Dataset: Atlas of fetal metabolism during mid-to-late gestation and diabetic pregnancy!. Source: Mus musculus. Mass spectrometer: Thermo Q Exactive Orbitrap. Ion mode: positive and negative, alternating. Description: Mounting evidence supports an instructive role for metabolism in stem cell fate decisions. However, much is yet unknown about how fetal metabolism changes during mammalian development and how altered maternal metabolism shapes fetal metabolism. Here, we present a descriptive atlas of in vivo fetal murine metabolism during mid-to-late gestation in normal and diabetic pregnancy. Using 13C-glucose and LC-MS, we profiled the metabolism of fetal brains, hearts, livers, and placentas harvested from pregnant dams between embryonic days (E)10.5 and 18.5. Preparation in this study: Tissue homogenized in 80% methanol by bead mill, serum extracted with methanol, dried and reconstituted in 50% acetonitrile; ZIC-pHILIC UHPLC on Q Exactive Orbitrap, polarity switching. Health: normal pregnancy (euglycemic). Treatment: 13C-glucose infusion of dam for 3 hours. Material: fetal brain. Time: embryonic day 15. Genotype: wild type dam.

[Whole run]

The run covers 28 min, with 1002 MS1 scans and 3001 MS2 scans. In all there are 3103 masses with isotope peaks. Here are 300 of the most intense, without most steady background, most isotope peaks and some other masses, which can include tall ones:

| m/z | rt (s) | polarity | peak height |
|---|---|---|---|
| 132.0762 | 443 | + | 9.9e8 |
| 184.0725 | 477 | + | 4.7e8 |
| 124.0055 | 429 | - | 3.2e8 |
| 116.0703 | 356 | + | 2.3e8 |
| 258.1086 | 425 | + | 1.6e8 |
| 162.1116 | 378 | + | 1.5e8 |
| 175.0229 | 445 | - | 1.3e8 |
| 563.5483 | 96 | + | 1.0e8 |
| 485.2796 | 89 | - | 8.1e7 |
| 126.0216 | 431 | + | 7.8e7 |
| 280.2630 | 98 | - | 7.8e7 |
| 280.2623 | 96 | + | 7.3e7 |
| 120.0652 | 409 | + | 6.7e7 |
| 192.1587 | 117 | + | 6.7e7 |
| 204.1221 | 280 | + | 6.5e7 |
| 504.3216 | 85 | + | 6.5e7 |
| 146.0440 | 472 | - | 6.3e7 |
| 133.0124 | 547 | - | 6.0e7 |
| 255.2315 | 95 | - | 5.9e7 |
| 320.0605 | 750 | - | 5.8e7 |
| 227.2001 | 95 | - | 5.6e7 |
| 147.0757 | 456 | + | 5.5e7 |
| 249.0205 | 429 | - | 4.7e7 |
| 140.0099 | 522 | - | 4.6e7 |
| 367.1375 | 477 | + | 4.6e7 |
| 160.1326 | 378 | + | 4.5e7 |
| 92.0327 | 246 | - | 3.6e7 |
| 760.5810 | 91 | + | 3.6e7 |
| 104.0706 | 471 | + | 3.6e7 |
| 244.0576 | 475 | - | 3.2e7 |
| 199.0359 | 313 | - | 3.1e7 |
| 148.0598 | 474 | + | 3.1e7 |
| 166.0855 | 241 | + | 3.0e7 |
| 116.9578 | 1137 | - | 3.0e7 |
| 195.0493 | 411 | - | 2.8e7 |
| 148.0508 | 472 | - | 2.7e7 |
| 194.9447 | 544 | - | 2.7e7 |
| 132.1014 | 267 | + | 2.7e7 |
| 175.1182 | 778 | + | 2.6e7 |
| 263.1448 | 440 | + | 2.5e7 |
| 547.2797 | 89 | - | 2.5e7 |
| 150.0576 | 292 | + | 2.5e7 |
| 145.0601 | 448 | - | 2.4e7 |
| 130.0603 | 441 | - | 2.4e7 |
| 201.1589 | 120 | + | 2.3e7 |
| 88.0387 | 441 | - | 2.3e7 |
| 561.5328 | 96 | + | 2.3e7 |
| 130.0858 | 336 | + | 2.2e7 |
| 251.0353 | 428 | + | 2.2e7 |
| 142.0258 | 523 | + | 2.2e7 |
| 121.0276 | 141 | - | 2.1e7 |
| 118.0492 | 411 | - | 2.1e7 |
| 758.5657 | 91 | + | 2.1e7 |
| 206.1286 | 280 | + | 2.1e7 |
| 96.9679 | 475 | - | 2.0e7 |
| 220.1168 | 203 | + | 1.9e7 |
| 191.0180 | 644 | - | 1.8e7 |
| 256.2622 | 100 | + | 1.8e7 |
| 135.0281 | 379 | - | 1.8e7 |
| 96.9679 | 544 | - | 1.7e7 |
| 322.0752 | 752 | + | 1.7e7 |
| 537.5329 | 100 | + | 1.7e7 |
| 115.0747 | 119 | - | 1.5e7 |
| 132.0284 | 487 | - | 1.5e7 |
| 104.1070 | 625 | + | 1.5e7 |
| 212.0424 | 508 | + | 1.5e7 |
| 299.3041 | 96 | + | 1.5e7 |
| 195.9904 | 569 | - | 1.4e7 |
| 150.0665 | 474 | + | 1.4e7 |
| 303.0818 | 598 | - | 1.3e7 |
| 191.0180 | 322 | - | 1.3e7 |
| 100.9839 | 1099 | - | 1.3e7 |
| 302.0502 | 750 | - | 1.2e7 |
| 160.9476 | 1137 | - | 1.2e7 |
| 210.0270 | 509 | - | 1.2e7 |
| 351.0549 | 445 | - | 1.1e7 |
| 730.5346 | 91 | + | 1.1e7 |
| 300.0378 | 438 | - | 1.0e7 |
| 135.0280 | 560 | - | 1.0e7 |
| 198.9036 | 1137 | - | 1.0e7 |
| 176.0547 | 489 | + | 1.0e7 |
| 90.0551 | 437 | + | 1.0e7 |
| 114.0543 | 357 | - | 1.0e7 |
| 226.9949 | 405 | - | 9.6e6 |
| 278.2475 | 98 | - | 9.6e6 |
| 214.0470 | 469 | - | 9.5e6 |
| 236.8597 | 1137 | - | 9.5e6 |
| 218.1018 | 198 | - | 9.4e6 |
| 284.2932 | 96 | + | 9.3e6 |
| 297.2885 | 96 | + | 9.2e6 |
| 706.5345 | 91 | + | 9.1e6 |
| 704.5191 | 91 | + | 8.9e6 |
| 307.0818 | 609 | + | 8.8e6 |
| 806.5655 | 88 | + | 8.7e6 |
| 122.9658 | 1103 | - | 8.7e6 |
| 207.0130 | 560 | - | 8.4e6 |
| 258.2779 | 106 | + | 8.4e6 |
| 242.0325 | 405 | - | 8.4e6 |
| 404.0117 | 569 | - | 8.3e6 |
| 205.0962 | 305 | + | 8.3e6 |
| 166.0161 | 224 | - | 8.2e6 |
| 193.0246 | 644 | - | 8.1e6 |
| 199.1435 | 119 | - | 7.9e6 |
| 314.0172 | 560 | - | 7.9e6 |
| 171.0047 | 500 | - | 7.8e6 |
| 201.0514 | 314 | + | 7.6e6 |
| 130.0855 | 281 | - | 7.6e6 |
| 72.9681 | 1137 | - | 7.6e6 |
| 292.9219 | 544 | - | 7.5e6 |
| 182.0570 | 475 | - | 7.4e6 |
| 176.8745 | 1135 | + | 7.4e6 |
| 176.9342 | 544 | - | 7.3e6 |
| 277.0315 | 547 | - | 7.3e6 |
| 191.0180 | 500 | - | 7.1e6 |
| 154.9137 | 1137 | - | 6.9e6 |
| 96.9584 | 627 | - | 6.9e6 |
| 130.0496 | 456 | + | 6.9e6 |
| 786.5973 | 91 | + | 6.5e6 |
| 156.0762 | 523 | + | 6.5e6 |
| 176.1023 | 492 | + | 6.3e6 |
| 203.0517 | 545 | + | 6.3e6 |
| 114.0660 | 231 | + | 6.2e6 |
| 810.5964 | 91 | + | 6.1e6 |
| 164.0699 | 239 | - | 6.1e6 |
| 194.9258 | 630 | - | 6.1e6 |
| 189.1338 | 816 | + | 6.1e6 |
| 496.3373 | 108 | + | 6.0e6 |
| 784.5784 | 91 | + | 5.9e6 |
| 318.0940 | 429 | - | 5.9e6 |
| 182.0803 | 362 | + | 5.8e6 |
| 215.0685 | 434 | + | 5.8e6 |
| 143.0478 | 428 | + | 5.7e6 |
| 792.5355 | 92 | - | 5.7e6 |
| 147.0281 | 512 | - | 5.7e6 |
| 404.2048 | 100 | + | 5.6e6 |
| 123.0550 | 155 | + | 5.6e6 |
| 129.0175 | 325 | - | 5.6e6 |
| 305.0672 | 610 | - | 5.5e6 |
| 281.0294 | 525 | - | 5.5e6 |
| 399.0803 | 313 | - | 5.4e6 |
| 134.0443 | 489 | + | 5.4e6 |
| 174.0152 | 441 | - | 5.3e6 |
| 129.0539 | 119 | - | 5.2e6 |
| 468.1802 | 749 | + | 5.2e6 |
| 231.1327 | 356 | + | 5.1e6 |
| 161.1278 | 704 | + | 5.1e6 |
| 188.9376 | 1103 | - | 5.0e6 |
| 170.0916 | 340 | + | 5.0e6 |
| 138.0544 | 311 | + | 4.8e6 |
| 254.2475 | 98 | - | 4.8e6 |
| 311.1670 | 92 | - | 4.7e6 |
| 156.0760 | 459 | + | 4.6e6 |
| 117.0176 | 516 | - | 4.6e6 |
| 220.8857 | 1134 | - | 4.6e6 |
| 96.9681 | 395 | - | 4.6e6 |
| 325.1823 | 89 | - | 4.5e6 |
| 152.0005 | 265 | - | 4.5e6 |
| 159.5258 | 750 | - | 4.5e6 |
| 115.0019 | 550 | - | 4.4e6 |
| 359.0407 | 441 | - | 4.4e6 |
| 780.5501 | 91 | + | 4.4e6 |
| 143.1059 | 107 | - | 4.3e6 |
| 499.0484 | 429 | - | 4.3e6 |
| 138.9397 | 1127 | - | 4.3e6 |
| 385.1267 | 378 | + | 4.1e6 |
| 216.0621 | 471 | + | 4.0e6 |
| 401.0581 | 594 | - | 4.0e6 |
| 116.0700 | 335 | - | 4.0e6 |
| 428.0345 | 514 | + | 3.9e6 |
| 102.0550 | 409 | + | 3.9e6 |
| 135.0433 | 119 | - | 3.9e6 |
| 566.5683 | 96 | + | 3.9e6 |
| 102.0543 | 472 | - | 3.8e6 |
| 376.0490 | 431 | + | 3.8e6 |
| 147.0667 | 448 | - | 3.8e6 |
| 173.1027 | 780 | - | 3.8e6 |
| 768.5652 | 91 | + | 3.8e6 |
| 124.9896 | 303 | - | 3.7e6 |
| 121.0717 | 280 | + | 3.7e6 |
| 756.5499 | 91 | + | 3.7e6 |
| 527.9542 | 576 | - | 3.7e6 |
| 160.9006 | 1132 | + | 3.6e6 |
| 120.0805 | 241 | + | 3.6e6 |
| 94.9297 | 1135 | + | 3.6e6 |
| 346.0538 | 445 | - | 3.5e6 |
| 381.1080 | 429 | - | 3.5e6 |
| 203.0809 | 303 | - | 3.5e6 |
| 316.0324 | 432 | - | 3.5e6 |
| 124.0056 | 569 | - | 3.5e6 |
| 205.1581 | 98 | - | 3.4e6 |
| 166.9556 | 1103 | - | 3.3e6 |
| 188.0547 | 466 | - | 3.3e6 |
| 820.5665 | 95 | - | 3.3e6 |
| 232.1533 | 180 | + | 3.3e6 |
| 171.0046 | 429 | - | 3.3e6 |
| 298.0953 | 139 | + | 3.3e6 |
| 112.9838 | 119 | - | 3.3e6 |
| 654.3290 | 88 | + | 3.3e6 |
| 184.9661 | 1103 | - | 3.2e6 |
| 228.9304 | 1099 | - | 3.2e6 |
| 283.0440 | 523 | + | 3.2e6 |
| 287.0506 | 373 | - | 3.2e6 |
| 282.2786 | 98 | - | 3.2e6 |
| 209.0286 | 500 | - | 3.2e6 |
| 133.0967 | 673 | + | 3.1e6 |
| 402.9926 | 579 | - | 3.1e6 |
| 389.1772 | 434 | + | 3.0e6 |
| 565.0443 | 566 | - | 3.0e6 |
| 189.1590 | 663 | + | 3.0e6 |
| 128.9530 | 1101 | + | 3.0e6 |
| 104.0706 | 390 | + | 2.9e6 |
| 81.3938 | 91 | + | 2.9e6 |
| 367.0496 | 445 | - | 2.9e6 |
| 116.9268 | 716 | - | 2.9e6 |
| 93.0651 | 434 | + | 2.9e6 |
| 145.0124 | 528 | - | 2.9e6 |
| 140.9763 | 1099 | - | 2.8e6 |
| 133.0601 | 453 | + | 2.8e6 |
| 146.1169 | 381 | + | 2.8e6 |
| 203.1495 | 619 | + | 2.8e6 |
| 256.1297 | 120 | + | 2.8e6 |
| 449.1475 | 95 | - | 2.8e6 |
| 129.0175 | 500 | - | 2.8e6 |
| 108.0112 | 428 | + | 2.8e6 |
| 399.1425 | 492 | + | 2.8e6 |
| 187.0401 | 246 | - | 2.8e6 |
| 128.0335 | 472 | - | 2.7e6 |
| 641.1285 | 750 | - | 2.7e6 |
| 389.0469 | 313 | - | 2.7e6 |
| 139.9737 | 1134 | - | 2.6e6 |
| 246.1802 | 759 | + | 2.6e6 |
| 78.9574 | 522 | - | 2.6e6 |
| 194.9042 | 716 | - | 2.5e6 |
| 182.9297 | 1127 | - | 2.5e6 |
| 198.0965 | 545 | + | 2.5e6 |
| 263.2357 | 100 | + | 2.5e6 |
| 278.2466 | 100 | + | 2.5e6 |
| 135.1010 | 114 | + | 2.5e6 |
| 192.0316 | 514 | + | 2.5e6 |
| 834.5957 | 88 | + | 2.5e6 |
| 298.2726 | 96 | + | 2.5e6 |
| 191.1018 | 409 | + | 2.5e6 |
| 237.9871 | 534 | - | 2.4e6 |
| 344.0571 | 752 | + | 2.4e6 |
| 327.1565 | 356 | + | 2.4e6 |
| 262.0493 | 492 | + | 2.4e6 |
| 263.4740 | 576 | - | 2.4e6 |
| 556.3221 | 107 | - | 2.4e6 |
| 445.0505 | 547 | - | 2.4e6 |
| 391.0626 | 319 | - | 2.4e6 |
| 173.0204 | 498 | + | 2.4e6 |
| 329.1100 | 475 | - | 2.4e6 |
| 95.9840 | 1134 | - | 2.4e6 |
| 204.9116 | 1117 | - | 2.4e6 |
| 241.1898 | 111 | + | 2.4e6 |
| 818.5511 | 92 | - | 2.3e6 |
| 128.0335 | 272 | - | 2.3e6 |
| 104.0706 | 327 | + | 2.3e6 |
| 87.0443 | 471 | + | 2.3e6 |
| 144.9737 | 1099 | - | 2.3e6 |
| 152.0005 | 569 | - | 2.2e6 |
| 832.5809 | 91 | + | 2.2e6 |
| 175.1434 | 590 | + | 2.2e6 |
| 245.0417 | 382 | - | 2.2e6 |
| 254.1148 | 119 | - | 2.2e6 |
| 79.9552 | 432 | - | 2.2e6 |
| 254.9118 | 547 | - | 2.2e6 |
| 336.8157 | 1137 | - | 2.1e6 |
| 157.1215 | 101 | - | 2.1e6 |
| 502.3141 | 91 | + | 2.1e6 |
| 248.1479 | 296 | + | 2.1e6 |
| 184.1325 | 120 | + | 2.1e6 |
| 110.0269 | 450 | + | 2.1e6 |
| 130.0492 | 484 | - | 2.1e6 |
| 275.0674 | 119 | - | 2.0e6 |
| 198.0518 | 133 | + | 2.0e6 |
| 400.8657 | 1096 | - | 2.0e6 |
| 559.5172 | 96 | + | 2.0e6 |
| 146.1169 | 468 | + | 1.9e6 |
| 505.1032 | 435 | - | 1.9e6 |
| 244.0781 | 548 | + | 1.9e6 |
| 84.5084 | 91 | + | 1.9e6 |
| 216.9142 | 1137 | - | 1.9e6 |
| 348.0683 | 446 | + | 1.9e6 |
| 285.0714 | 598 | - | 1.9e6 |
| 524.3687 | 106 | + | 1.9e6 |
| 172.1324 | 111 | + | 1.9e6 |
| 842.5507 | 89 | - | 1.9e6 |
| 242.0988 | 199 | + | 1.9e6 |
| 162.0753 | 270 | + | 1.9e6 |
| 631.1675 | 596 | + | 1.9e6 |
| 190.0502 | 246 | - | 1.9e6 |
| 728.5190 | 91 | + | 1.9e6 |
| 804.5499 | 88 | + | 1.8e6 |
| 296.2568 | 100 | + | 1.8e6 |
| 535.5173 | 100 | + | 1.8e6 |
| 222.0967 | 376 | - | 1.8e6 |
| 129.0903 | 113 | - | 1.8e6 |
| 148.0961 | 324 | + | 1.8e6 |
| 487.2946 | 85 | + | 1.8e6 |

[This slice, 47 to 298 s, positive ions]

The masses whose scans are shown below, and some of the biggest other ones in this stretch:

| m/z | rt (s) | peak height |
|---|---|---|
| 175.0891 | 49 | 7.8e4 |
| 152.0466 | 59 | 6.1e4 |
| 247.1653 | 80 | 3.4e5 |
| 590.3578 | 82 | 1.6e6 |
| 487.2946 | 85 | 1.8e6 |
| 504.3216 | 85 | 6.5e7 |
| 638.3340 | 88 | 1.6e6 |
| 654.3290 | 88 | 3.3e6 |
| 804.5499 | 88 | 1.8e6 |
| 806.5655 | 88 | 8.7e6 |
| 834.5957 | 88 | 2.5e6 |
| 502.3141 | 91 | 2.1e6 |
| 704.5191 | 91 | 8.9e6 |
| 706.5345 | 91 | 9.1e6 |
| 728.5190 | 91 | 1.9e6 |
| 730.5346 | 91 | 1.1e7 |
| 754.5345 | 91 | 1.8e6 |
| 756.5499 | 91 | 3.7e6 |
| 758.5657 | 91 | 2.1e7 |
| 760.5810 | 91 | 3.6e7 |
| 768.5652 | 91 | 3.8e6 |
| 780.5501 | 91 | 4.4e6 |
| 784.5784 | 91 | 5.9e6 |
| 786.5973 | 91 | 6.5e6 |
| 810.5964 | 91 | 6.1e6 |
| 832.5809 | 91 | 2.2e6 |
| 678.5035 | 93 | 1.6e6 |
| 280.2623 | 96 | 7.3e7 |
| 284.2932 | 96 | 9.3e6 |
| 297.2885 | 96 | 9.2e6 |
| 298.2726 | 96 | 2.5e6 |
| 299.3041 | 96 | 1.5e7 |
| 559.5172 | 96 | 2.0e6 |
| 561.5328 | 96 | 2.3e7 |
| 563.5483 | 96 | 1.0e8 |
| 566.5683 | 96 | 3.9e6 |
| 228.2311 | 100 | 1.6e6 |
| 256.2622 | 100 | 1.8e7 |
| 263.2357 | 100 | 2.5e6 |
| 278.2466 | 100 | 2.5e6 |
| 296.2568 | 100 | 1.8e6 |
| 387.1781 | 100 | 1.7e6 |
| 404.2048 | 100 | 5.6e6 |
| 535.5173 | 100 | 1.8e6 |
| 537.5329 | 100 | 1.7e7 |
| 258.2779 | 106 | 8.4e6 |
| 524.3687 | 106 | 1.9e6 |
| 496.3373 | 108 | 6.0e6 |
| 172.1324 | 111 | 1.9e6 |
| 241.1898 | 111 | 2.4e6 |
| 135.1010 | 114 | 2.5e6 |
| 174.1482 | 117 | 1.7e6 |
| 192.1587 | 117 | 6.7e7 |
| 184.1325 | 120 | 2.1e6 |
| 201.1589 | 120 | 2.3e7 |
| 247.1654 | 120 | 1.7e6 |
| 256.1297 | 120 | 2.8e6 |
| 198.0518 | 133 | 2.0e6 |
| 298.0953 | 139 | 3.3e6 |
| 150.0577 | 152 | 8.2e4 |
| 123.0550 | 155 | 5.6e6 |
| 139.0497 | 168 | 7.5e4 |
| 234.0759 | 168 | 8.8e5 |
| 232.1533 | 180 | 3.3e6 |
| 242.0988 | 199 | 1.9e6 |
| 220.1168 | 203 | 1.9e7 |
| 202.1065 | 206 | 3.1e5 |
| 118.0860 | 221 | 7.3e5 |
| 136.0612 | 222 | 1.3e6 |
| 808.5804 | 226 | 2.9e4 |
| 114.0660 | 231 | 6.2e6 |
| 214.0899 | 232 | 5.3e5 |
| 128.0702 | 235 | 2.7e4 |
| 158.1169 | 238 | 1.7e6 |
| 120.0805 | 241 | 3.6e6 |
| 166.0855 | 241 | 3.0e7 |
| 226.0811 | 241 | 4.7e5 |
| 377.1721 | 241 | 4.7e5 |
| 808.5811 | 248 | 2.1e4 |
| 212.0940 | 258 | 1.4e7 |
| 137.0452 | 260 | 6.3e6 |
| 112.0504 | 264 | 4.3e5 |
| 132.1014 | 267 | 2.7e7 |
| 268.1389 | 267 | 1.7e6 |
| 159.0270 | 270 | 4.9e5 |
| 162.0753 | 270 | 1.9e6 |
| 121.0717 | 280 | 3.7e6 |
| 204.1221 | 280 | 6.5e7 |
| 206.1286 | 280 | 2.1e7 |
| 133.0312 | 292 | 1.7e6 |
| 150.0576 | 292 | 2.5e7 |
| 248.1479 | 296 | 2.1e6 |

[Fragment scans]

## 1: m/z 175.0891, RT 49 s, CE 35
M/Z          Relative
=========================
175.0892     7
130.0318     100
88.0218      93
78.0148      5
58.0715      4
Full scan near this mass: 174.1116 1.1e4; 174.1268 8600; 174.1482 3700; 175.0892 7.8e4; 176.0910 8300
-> Tentatively N,N-dimethylmorpholine-4-carbothioamide, CN(C)C(=S)N1CCOCC1 (C7H14N2OS, [M+H]+). This scan alone may not settle the call. (p = 0.55).
Peak assignments:
  88.0218 C3H6NS+ (C4H9NO lost)
  130.0318 C5H8NOS+ (C2H7N lost)
  175.0892 precursor
Possible structures for C7H14N2OS [M+H]+ (probability):
  N,N-dimethylmorpholine-4-carbothioamide, CN(C)C(=S)N1CCOCC1 (0.55)
  something else (0.45)

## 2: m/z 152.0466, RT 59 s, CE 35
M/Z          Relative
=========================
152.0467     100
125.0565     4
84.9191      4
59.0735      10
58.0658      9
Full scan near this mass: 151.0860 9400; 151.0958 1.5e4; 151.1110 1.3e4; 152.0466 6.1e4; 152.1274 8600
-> Best ion formula, uncertain: C6H11KNO+. This ion alone may not settle the call. (p = 0.87).
Peak assignments:
  58.0658 C3H8N+ (C3H3KO lost)
  152.0467 precursor

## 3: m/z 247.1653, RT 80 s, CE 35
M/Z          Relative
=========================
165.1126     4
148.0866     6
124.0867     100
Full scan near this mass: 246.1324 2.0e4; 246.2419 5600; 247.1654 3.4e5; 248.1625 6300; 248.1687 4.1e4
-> Composition C12H19N6+; not identified further. This ion alone may not settle the call. (p = 0.97).
Peak assignments:
  124.0867 C6H10N3+
  148.0866 C8H10N3+ (C4H9N3 lost)
  165.1126 C8H13N4+ (C4H6N2 lost)

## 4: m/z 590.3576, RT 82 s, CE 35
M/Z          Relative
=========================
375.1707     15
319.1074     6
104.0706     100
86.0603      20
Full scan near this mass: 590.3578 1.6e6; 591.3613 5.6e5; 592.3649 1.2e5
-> Precursor ion composition C33H53NO6P+; no structure assigned.
Peak assignments:
  86.0603 C4H8NO+
  104.0706 C4H10NO2+
  319.1074 C17H20O4P+
  375.1707 C21H28O4P+

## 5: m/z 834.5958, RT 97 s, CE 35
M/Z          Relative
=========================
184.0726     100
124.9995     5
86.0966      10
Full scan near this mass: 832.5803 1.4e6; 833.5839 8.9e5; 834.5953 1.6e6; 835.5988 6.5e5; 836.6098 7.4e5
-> Fragments are those of a phosphatidylcholine. Mass fits PC 40:6, C48H84NO8P, as [M+H]+.
Peak assignments:
  86.0966 C5H12N+
  124.9995 C2H6O4P+
  184.0726 C5H15NO4P+

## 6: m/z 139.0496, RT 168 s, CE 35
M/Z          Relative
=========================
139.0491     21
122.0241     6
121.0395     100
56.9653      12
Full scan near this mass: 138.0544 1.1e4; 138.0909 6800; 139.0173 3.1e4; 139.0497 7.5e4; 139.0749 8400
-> Likely formula C6H6N2O2 ([M+H]+, ion C6H7N2O2+). (p = 0.77).
Peak assignments:
  121.0395 C6H5N2O+ (H2O lost)
  122.0241 C6H4NO2+ (NH3 lost)
  139.0491 precursor
Possible structures for C6H6N2O2 [M+H]+ (probability):
  Urocanic acid, O=C(O)C=Cc1cnc[nH]1 (0.32)
  Nicoxamat, O=C(NO)c1cccnc1 (0.11)
  2-aminonicotinic acid, Nc1ncccc1C(=O)O (0.08)
  something else (0.49)

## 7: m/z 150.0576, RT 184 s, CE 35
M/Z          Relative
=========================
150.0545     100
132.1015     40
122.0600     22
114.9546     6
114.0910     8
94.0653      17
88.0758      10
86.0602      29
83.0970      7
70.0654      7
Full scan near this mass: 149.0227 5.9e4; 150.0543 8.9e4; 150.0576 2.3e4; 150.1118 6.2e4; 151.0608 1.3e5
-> Low-mass fragments fit 88.0758 C4H10NO+, 86.0602 C4H8NO+, 70.0654 C4H8N+. No confident formula. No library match. The spectrum may be mixed.

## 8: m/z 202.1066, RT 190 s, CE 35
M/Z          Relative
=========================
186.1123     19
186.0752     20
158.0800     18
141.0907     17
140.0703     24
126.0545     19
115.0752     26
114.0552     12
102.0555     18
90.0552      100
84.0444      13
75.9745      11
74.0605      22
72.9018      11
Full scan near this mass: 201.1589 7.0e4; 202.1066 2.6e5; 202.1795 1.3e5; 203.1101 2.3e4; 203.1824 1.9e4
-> Composition C9H16NO4+; not identified further. (p = 0.99). Class: Carboxylic acids and derivatives.
Peak assignments:
  74.0605 C3H8NO+
  84.0444 C4H6NO+
  90.0552 C3H8NO2+
  102.0555 C4H8NO2+
  114.0552 C5H8NO2+ (C4H8O2 lost)
  115.0752 C6H11O2+ (C3H5NO2 lost)
  126.0545 C6H8NO2+ (C3H8O2 lost)
  140.0703 C7H10NO2+ (C2H6O2 lost)
  141.0907 C8H13O2+ (CH3NO2 lost)
  158.0800 C7H12NO3+ (C2H4O lost)
  186.0752 C8H12NO4+ (CH4 lost)

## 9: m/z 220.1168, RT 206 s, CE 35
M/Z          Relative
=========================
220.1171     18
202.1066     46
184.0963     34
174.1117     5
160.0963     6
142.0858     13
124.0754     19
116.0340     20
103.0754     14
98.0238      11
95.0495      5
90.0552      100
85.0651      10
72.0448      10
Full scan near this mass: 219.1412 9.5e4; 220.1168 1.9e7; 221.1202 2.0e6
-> [M+H]+ of pantothenic acid (C9H17NO5); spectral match. CC(C)(CO)C(O)C(=O)NCCC(=O)O. (Organic oxygen compounds / Organooxygen compounds).
Peak assignments:
  72.0448 C3H6NO+
  85.0651 C5H9O+
  90.0552 C3H8NO2+
  95.0495 C6H7O+
  98.0238 C4H4NO2+
  103.0754 C5H11O2+ (*C(O)C(C)(C)CO)
  116.0340 C4H6NO3+ (*C(=O)NCCC(=O)O)
  124.0754 C7H10NO+
  142.0858 C7H12NO2+ (C2H6O3 lost)
  160.0963 C7H14NO3+ (*CNC(=O)C(O)C(C)(C)CO)
  174.1117 C8H16NO3+ (CH2O2 lost)
  184.0963 C9H14NO3+ (2 H2O lost)
  202.1066 C9H16NO4+ (H2O lost)
  220.1171 precursor

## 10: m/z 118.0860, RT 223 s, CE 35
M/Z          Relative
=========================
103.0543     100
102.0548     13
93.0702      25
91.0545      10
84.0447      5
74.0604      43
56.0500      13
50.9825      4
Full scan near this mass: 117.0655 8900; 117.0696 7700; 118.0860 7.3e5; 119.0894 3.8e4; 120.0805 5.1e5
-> Composition C5H12NO2+; not identified further. Some main peaks are unassigned, so the spectrum may be mixed.

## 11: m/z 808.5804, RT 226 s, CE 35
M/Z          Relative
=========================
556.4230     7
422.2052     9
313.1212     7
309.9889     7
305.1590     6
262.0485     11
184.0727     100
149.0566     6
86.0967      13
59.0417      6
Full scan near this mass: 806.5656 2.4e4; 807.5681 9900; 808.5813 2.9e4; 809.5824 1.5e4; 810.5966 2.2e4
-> [M+H]+ of PC 38:5, C46H82NO8P (rule-based lipid annotation).
Peak assignments:
  86.0967 C5H12N+
  184.0727 C5H15NO4P+

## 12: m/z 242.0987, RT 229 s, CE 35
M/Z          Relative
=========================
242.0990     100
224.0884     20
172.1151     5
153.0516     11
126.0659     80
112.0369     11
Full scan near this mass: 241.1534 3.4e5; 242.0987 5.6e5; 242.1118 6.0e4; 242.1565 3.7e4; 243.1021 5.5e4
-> This mass peaks at the same time as that of scan 9, and together they fit one molecule, C9H17NO5, as [M+H]+ there and [M+Na]+ here. Tentatively pantothenic acid, CC(C)(CO)C(O)C(=O)NCCC(=O)O (C9H17NO5, [M+Na]+). (p = 0.68). Class: Organooxygen compounds.
Peak assignments:
  112.0369 C3H7NNaO2+
  153.0516 C6H10NaO3+ (C3H7NO2 lost)
  224.0884 C9H15NNaO4+ (H2O lost)
  242.0990 precursor
Possible structures for C9H17NO5 [M+Na]+ (probability):
  pantothenic acid, CC(C)(CO)C(O)C(=O)NCCC(=O)O (0.68)
  CC(C)(CO)C(O)C(=O)OCCC(N)=O (0.05)
  3-[(2,4-dihydroxy-4-methylpentanoyl)amino]propanoic acid, CC(C)(O)CC(O)C(=O)NCCC(=O)O (0.04)
  something else (0.23)

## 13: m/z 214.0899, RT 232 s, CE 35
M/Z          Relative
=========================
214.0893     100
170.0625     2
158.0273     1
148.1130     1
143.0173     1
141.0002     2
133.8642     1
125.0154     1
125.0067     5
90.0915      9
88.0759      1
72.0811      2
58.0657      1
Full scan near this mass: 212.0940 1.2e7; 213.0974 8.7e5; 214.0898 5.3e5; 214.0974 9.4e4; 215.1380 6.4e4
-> Losses from the precursor: C4H8 to 158.0273. Low-mass fragments fit 90.0915 C4H12NO+, 88.0759 C4H10NO+, 72.0811 C4H10N+, 58.0657 C3H8N+. No confident formula. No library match.

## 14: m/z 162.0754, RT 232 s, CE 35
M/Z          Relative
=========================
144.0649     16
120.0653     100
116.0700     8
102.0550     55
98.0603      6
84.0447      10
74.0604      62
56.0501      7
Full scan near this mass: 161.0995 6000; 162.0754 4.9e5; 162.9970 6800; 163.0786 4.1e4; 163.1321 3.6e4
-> Likely formula C6H11NO4 ([M+H]+, ion C6H12NO4+). (p = 0.99). Class: Carboxylic acids and derivatives.
Peak assignments:
  56.0501 C3H6N+
  74.0604 C3H8NO+ (C3H4O3 lost)
  84.0447 C4H6NO+ (C2H6O3 lost)
  98.0603 C5H8NO+ (CH2O2 + H2O lost)
  102.0550 C4H8NO2+ (C2H4O2 lost)
  116.0700 C5H10NO2+ (CH2O2 lost)
  120.0653 C4H10NO3+ (C2H2O lost)
  144.0649 C6H10NO3+ (H2O lost)
Possible structures for C6H11NO4 [M+H]+ (probability):
  N-acetyl-threonine, CC(=O)NC(C(=O)O)C(C)O (0.35)
  something else (0.65)

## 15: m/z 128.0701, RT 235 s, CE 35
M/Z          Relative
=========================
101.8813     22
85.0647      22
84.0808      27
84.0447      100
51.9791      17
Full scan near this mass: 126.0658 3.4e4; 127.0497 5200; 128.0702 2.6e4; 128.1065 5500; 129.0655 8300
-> Likely formula C6H9NO2 ([M+H]+, ion C6H10NO2+). (p = 0.86).
Peak assignments:
  84.0447 C4H6NO+ (C2H4O lost)
  84.0808 C5H10N+ (CO2 lost)
  85.0647 C5H9O+ (HNCO lost)

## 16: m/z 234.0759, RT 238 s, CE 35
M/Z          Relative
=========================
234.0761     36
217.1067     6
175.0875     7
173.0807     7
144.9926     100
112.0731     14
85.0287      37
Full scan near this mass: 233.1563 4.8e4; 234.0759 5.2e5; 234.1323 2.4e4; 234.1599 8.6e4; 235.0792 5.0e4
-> Tentatively C[N+](C)(CCO)CCCS(=O)(=O)[O-] (C7H17NO4S, [M+Na]+). (p = 0.57). Class: Organic sulfonic acids and derivatives.
Peak assignments:
  85.0287 C4H5O2+
  112.0731 C4H11NNaO+
  144.9926 C3H6NaO3S+ (C4H11NO lost)
  234.0761 precursor
Possible structures for C7H17NO4S [M+Na]+ (probability):
  C[N+](C)(CCO)CCCS(=O)(=O)[O-] (0.57)
  something else (0.43)

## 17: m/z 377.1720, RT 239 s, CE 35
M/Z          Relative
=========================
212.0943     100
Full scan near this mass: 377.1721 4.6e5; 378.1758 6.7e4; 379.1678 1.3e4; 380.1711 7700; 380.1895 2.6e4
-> Candidate ion formulas, none certain: C16H29N2O6S+ 0.22. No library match.

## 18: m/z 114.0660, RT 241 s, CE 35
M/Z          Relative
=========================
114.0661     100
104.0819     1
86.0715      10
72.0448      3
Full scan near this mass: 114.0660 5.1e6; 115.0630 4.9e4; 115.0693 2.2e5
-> [M+H]+ of C4H7N3O, probably Creatinine, CN1CC(=O)NC1=N. (p = 0.71).
Peak assignments:
  72.0448 C3H6NO+ (CH2N2 lost)
  86.0715 C3H8N3+ (CO lost)
  114.0661 precursor
Possible structures (probability):
  Creatinine, CN1CC(=O)NC1=N as [M+H]+ (0.71)
  Creatine, CN(CC(=O)O)C(=N)N as [M+H-H2O]+ (0.05)
  something else (0.24)

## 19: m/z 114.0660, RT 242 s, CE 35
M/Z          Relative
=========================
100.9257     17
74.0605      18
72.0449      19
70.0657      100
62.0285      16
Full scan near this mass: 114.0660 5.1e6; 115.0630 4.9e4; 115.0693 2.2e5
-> Best ion formula, uncertain: C4H8N3O+.

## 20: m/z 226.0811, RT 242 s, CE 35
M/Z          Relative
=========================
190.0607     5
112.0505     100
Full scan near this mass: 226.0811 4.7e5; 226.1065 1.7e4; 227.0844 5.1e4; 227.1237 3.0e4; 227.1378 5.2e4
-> Tentatively Ancitabine, N=c1ccn2c(n1)OC1C(O)C(CO)OC12 (C9H11N3O4, [M+H]+). (p = 0.60).
Peak assignments:
  112.0505 C4H6N3O+
  190.0607 C9H8N3O2+ (2 H2O lost)
Possible structures for C9H11N3O4 [M+H]+ (probability):
  Ancitabine, N=c1ccn2c(n1)OC1C(O)C(CO)OC12 (0.60)
  3'-deoxy-3',4'-didehydro-cytidine, Nc1ccn(C2OC(CO)=CC2O)c(=O)n1 (0.08)
  N=c1ccn2c(n1)OCC1C(O)C(O)OC12 (0.08)
  N=c1ccn2c(n1)OC1C(CO)C(O)OC12 (0.07)
  something else (0.17)

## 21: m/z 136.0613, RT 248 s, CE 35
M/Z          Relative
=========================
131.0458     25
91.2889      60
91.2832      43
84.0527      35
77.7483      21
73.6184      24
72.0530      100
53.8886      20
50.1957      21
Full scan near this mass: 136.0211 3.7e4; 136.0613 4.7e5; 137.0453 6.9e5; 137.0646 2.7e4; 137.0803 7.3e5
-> Best ion formula, uncertain: C5H6N5+. Some main peaks are unassigned, so the spectrum may be mixed.

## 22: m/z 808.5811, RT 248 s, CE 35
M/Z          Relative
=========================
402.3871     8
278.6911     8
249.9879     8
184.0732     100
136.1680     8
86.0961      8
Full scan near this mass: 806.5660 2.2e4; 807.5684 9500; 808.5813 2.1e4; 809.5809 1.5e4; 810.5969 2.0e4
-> Likely formula C46H82NO8P ([M+H]+, ion C46H83NO8P+). (p = 0.83). Class: Glycerophospholipids.
Peak assignments:
  86.0961 C5H12N+
  184.0732 C5H15NO4P+

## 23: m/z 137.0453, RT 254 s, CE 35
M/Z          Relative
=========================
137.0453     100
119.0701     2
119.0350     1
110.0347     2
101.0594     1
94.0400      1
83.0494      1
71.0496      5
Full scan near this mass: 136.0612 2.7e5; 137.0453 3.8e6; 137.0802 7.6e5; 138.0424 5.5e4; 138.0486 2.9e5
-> Composition C5H5N4O+; not identified further.

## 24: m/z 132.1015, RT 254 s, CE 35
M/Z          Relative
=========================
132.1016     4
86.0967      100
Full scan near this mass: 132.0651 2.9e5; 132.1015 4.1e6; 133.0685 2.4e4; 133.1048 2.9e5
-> Likely formula C6H13NO2 ([M+H]+, ion C6H14NO2+). (p = 0.77). Class: Carboxylic acids and derivatives.
Peak assignments:
  86.0967 C5H12N+ (CH2O2 lost)
  132.1016 precursor
Possible structures for C6H13NO2 [M+H]+ (probability):
  Isoleucine, CCC(C)C(N)C(=O)O (0.27)
  Leucine, CC(C)CC(N)C(=O)O (0.05)
  something else (0.68)

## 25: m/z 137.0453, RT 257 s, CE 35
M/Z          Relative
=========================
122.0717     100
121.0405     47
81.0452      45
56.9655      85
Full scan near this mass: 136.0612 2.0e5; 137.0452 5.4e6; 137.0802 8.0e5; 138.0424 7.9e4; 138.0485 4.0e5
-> Best ion formula, uncertain: C5H5N4O+. This scan alone may not settle the call. Some main peaks are unassigned, so the spectrum may be mixed.

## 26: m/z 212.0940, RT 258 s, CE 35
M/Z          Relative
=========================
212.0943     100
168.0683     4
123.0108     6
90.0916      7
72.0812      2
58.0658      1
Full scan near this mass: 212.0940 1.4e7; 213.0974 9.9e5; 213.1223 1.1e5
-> Composition C7H18NO4S+; not identified further. (p = 1.00). Class: Organic sulfonic acids and derivatives.
Peak assignments:
  58.0658 C3H8N+
  72.0812 C4H10N+
  90.0916 C4H12NO+
  123.0108 C3H7O3S+ (C4H11NO lost)
  168.0683 C5H14NO3S+ (C2H4O lost)
  212.0943 precursor

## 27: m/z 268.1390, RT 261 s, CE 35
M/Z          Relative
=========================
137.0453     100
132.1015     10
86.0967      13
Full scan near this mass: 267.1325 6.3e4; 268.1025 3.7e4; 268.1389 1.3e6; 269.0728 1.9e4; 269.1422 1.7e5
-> Likely formula C11H17N5O3 ([M+H]+, ion C11H18N5O3+). (p = 0.90). Class: Carboxylic acids and derivatives.
Peak assignments:
  86.0967 C5H12N+
  132.1015 C6H14NO2+
  137.0453 C5H5N4O+

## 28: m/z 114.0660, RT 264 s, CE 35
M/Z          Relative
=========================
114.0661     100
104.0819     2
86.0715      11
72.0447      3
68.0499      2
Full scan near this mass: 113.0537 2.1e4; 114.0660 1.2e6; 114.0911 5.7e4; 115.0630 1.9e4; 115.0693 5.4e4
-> Composition C4H8N3O+; not identified further. (p = 1.00).
Peak assignments:
  72.0447 C3H6NO+ (CH2N2 lost)
  86.0715 C3H8N3+ (CO lost)
  114.0661 precursor
Possible structures (probability):
  Creatinine, Cn1cc(O)nc1N as [M+H]+ (0.14)
  Creatine, CN(CC(=O)O)C(=N)N as [M+H-H2O]+ (0.12)
  something else (0.74)

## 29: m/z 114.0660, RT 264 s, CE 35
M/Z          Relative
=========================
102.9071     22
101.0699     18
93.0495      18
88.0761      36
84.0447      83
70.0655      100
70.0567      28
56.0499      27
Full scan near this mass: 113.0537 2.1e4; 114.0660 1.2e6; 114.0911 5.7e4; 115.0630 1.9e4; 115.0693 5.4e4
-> Best ion formula, uncertain: C4H8N3O+. This scan alone may not settle the call.

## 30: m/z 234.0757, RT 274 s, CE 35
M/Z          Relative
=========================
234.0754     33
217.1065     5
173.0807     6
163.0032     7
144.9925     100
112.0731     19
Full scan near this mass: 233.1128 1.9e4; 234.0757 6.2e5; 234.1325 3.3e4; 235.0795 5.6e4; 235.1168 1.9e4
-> Tentatively C[N+](C)(CCO)CCCS(=O)(=O)[O-] (C7H17NO4S, [M+Na]+). (p = 0.58). Class: Organic sulfonic acids and derivatives.
Peak assignments:
  112.0731 C4H11NNaO+
  144.9925 C3H6NaO3S+ (C4H11NO lost)
  163.0032 C3H8NaO4S+ (C4H9N lost)
  234.0754 precursor
Possible structures for C7H17NO4S [M+Na]+ (probability):
  C[N+](C)(CCO)CCCS(=O)(=O)[O-] (0.58)
  something else (0.42)

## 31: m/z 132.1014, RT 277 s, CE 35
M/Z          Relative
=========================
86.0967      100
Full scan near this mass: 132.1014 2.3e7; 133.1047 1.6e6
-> Likely formula C6H13NO2 ([M+H]+, ion C6H14NO2+). (p = 0.72). Class: Carboxylic acids and derivatives.
Peak assignments:
  86.0967 C5H12N+ (CH2O2 lost)
Possible structures for C6H13NO2 [M+H]+ (probability):
  Leucine, CC(C)CC(N)C(=O)O (0.32)
  Isoleucine, CCC(C)C(N)C(=O)O (0.12)
  3-aminopentan-3-yl formate, CCC(N)(CC)OC=O (0.05)
  Norleucine, CCCCC(N)C(=O)O (0.03)
  something else (0.48)

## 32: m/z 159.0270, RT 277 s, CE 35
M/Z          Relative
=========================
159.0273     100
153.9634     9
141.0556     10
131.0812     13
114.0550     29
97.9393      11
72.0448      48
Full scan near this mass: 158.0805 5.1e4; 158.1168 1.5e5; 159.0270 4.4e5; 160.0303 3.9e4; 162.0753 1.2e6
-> Composition C5H4N4NaO+; not identified further. This ion alone may not settle the call.

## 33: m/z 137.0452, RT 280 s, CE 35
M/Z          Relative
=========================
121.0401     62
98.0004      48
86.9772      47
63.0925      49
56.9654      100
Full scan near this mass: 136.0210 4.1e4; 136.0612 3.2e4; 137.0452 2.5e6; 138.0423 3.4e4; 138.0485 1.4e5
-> Best ion formula, uncertain: C5H5N4O+. Some main peaks are unassigned, so the spectrum may be mixed.

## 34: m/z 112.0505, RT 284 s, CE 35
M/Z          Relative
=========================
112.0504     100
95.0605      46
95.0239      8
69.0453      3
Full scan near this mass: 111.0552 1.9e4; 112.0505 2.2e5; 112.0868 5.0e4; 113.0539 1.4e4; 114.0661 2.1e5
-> Composition C4H6N3O+; not identified further.

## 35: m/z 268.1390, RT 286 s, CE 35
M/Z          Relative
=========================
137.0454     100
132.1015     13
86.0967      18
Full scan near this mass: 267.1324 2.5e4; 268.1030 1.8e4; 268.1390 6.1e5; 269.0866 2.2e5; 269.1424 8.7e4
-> Likely formula C11H17N5O3 ([M+H]+, ion C11H18N5O3+). (p = 0.90). Class: Carboxylic acids and derivatives.
Peak assignments:
  86.0967 C5H12N+
  132.1015 C6H14NO2+
  137.0454 C5H5N4O+

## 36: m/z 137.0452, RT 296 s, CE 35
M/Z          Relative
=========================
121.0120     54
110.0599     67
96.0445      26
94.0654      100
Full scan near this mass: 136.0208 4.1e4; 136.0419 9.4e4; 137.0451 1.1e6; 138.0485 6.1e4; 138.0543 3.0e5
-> Best ion formula, uncertain: C5H5N4O+. This scan alone may not settle the call. Some main peaks are unassigned, so the spectrum may be mixed.

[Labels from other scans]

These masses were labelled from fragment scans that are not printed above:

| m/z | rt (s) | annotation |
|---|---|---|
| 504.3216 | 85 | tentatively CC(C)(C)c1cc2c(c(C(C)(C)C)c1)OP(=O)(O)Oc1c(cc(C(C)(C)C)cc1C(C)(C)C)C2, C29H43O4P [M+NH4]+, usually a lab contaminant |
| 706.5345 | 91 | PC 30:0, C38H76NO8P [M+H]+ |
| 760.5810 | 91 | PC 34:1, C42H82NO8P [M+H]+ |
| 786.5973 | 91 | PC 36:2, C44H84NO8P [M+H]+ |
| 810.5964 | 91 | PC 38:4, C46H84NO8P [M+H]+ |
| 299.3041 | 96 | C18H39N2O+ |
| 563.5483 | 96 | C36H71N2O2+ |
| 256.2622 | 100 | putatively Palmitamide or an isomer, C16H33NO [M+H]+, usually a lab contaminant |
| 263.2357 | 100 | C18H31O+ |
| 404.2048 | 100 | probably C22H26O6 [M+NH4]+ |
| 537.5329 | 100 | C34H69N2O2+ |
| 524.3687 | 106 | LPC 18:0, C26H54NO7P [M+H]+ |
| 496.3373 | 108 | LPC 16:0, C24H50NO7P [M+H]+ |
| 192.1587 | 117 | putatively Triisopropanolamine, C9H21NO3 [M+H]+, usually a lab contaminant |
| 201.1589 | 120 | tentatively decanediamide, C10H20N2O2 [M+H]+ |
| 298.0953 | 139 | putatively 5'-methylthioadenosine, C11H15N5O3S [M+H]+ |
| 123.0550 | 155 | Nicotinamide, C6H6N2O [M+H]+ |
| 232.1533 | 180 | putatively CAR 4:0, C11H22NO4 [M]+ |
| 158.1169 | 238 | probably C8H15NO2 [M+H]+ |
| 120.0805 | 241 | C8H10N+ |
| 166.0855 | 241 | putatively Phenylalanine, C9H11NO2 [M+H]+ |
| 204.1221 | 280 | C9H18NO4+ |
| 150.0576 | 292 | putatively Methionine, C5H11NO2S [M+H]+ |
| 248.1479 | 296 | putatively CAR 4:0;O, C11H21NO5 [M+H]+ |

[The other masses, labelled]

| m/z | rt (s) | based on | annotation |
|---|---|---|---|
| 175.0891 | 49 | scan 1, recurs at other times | tentatively N,N-dimethylmorpholine-4-carbothioamide, C7H14N2OS [M+H]+ (perhaps background, or a peak's tail) |
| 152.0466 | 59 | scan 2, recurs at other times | tentatively C6H11KNO+ (perhaps background, or a peak's tail) |
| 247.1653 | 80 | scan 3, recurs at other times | probably C12H19N6+ (perhaps background, or a peak's tail) |
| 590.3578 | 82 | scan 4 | C33H53NO6P+ |
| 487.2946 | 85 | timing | probably [M+H]+ of the molecule that gives 504.3216 (C29H43O4P), usually a lab contaminant |
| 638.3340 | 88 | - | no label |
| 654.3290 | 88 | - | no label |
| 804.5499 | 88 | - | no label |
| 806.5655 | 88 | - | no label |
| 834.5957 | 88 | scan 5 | PC 40:6, C48H84NO8P [M+H]+ |
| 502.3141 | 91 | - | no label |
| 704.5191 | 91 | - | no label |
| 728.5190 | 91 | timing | probably [M+Na]+ of the molecule that gives 706.5345 (PC 30:0) |
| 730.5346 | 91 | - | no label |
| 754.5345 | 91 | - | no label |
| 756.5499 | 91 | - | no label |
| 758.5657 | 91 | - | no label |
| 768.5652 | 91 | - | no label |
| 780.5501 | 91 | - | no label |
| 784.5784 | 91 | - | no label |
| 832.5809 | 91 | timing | probably [M+Na]+ of the molecule that gives 810.5964 (PC 38:4) |
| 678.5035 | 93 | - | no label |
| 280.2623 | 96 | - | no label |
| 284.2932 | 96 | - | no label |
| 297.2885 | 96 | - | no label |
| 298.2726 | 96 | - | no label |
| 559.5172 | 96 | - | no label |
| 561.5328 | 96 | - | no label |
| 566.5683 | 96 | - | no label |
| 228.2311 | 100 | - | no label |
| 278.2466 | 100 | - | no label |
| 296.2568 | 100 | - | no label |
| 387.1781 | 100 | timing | probably [M+H]+ of the molecule that gives 404.2048 (C22H26O6) |
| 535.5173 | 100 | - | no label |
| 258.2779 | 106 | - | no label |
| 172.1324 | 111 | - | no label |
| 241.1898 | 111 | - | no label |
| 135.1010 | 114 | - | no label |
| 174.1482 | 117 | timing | probably [M+H-H2O]+ of the molecule that gives 192.1587 (putatively Triisopropanolamine), usually a lab contaminant |
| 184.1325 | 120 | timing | probably [M+H-NH3]+ of the molecule that gives 201.1589 (tentatively decanediamide) |
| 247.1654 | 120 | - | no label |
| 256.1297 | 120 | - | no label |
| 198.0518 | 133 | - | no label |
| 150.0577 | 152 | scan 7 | no label |
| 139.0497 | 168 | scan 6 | probably C6H6N2O2 [M+H]+ |
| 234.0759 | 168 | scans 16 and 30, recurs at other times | tentatively C[N+](C)(CCO)CCCS(=O)(=O)[O-], C7H17NO4S [M+Na]+, usually a lab contaminant (perhaps background, or a peak's tail) |
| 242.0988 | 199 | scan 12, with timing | probably [M+Na]+ of the molecule that gives 220.1168 (putatively pantothenic acid) |
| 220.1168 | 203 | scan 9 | putatively pantothenic acid, C9H17NO5 [M+H]+ |
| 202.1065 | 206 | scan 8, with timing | C9H16NO4+, probably an in-source fragment of the molecule that gives 220.1168 (putatively pantothenic acid) |
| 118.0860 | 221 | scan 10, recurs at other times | probably C5H12NO2+ (the spectrum may be mixed) (perhaps background, or a peak's tail) |
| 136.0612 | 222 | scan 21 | tentatively C5H6N5+ (the spectrum may be mixed) |
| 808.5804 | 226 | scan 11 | PC 38:5, C46H82NO8P [M+H]+ |
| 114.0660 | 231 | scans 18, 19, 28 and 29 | likely Creatinine, C4H7N3O [M+H]+ |
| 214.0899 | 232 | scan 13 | no label |
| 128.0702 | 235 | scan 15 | probably C6H9NO2 [M+H]+ |
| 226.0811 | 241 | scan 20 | tentatively Ancitabine, C9H11N3O4 [M+H]+ |
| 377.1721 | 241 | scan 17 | no label |
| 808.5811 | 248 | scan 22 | probably C46H82NO8P [M+H]+ |
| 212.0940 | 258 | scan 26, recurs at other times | C7H18NO4S+ (perhaps background, or a peak's tail) |
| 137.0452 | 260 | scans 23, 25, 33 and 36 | probably C5H5N4O+ |
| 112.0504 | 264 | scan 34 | probably C4H6N3O+ |
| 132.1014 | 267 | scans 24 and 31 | probably C6H13NO2 [M+H]+ |
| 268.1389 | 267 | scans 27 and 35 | probably C11H17N5O3 [M+H]+ |
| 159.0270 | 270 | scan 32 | probably C5H4N4NaO+ |
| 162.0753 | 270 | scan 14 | probably C6H11NO4 [M+H]+ |
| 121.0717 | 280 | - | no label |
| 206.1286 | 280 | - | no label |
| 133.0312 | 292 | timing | probably [M+H-NH3]+ of the molecule that gives 150.0576 (putatively Methionine) |

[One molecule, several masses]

- At 85 s, 2 masses probably come from one molecule, tentatively CC(C)(C)c1cc2c(c(C(C)(C)C)c1)OP(=O)(O)Oc1c(cc(C(C)(C)C)cc1C(C)(C)C)C2 (C29H43O4P), usually a lab contaminant: 504.3216 [M+NH4]+ and 487.2946 [M+H]+.
- At 91 s, 2 masses probably come from one molecule, PC 30:0 (C38H76NO8P): 706.5345 [M+H]+ and 728.5190 [M+Na]+.
- At 91 s, 2 masses probably come from one molecule, PC 38:4 (C46H84NO8P): 810.5964 [M+H]+ and 832.5809 [M+Na]+.
- At 100 s, 2 masses probably come from one molecule, C22H26O6: 404.2048 [M+NH4]+ and 387.1781 [M+H]+.
- At 117 s, 2 masses probably come from one molecule, putatively Triisopropanolamine (C9H21NO3), usually a lab contaminant: 192.1587 [M+H]+ and 174.1482 [M+H-H2O]+.
- At 120 s, 2 masses probably come from one molecule, tentatively decanediamide (C10H20N2O2): 201.1589 [M+H]+ and 184.1325 [M+H-NH3]+.
- At 203 s, 3 masses probably come from one molecule, putatively pantothenic acid (C9H17NO5): 220.1168 [M+H]+, 242.0988 [M+Na]+ and 202.1065 fragment.
- At 292 s, 2 masses probably come from one molecule, putatively Methionine (C5H11NO2S): 150.0576 [M+H]+ and 133.0312 [M+H-NH3]+.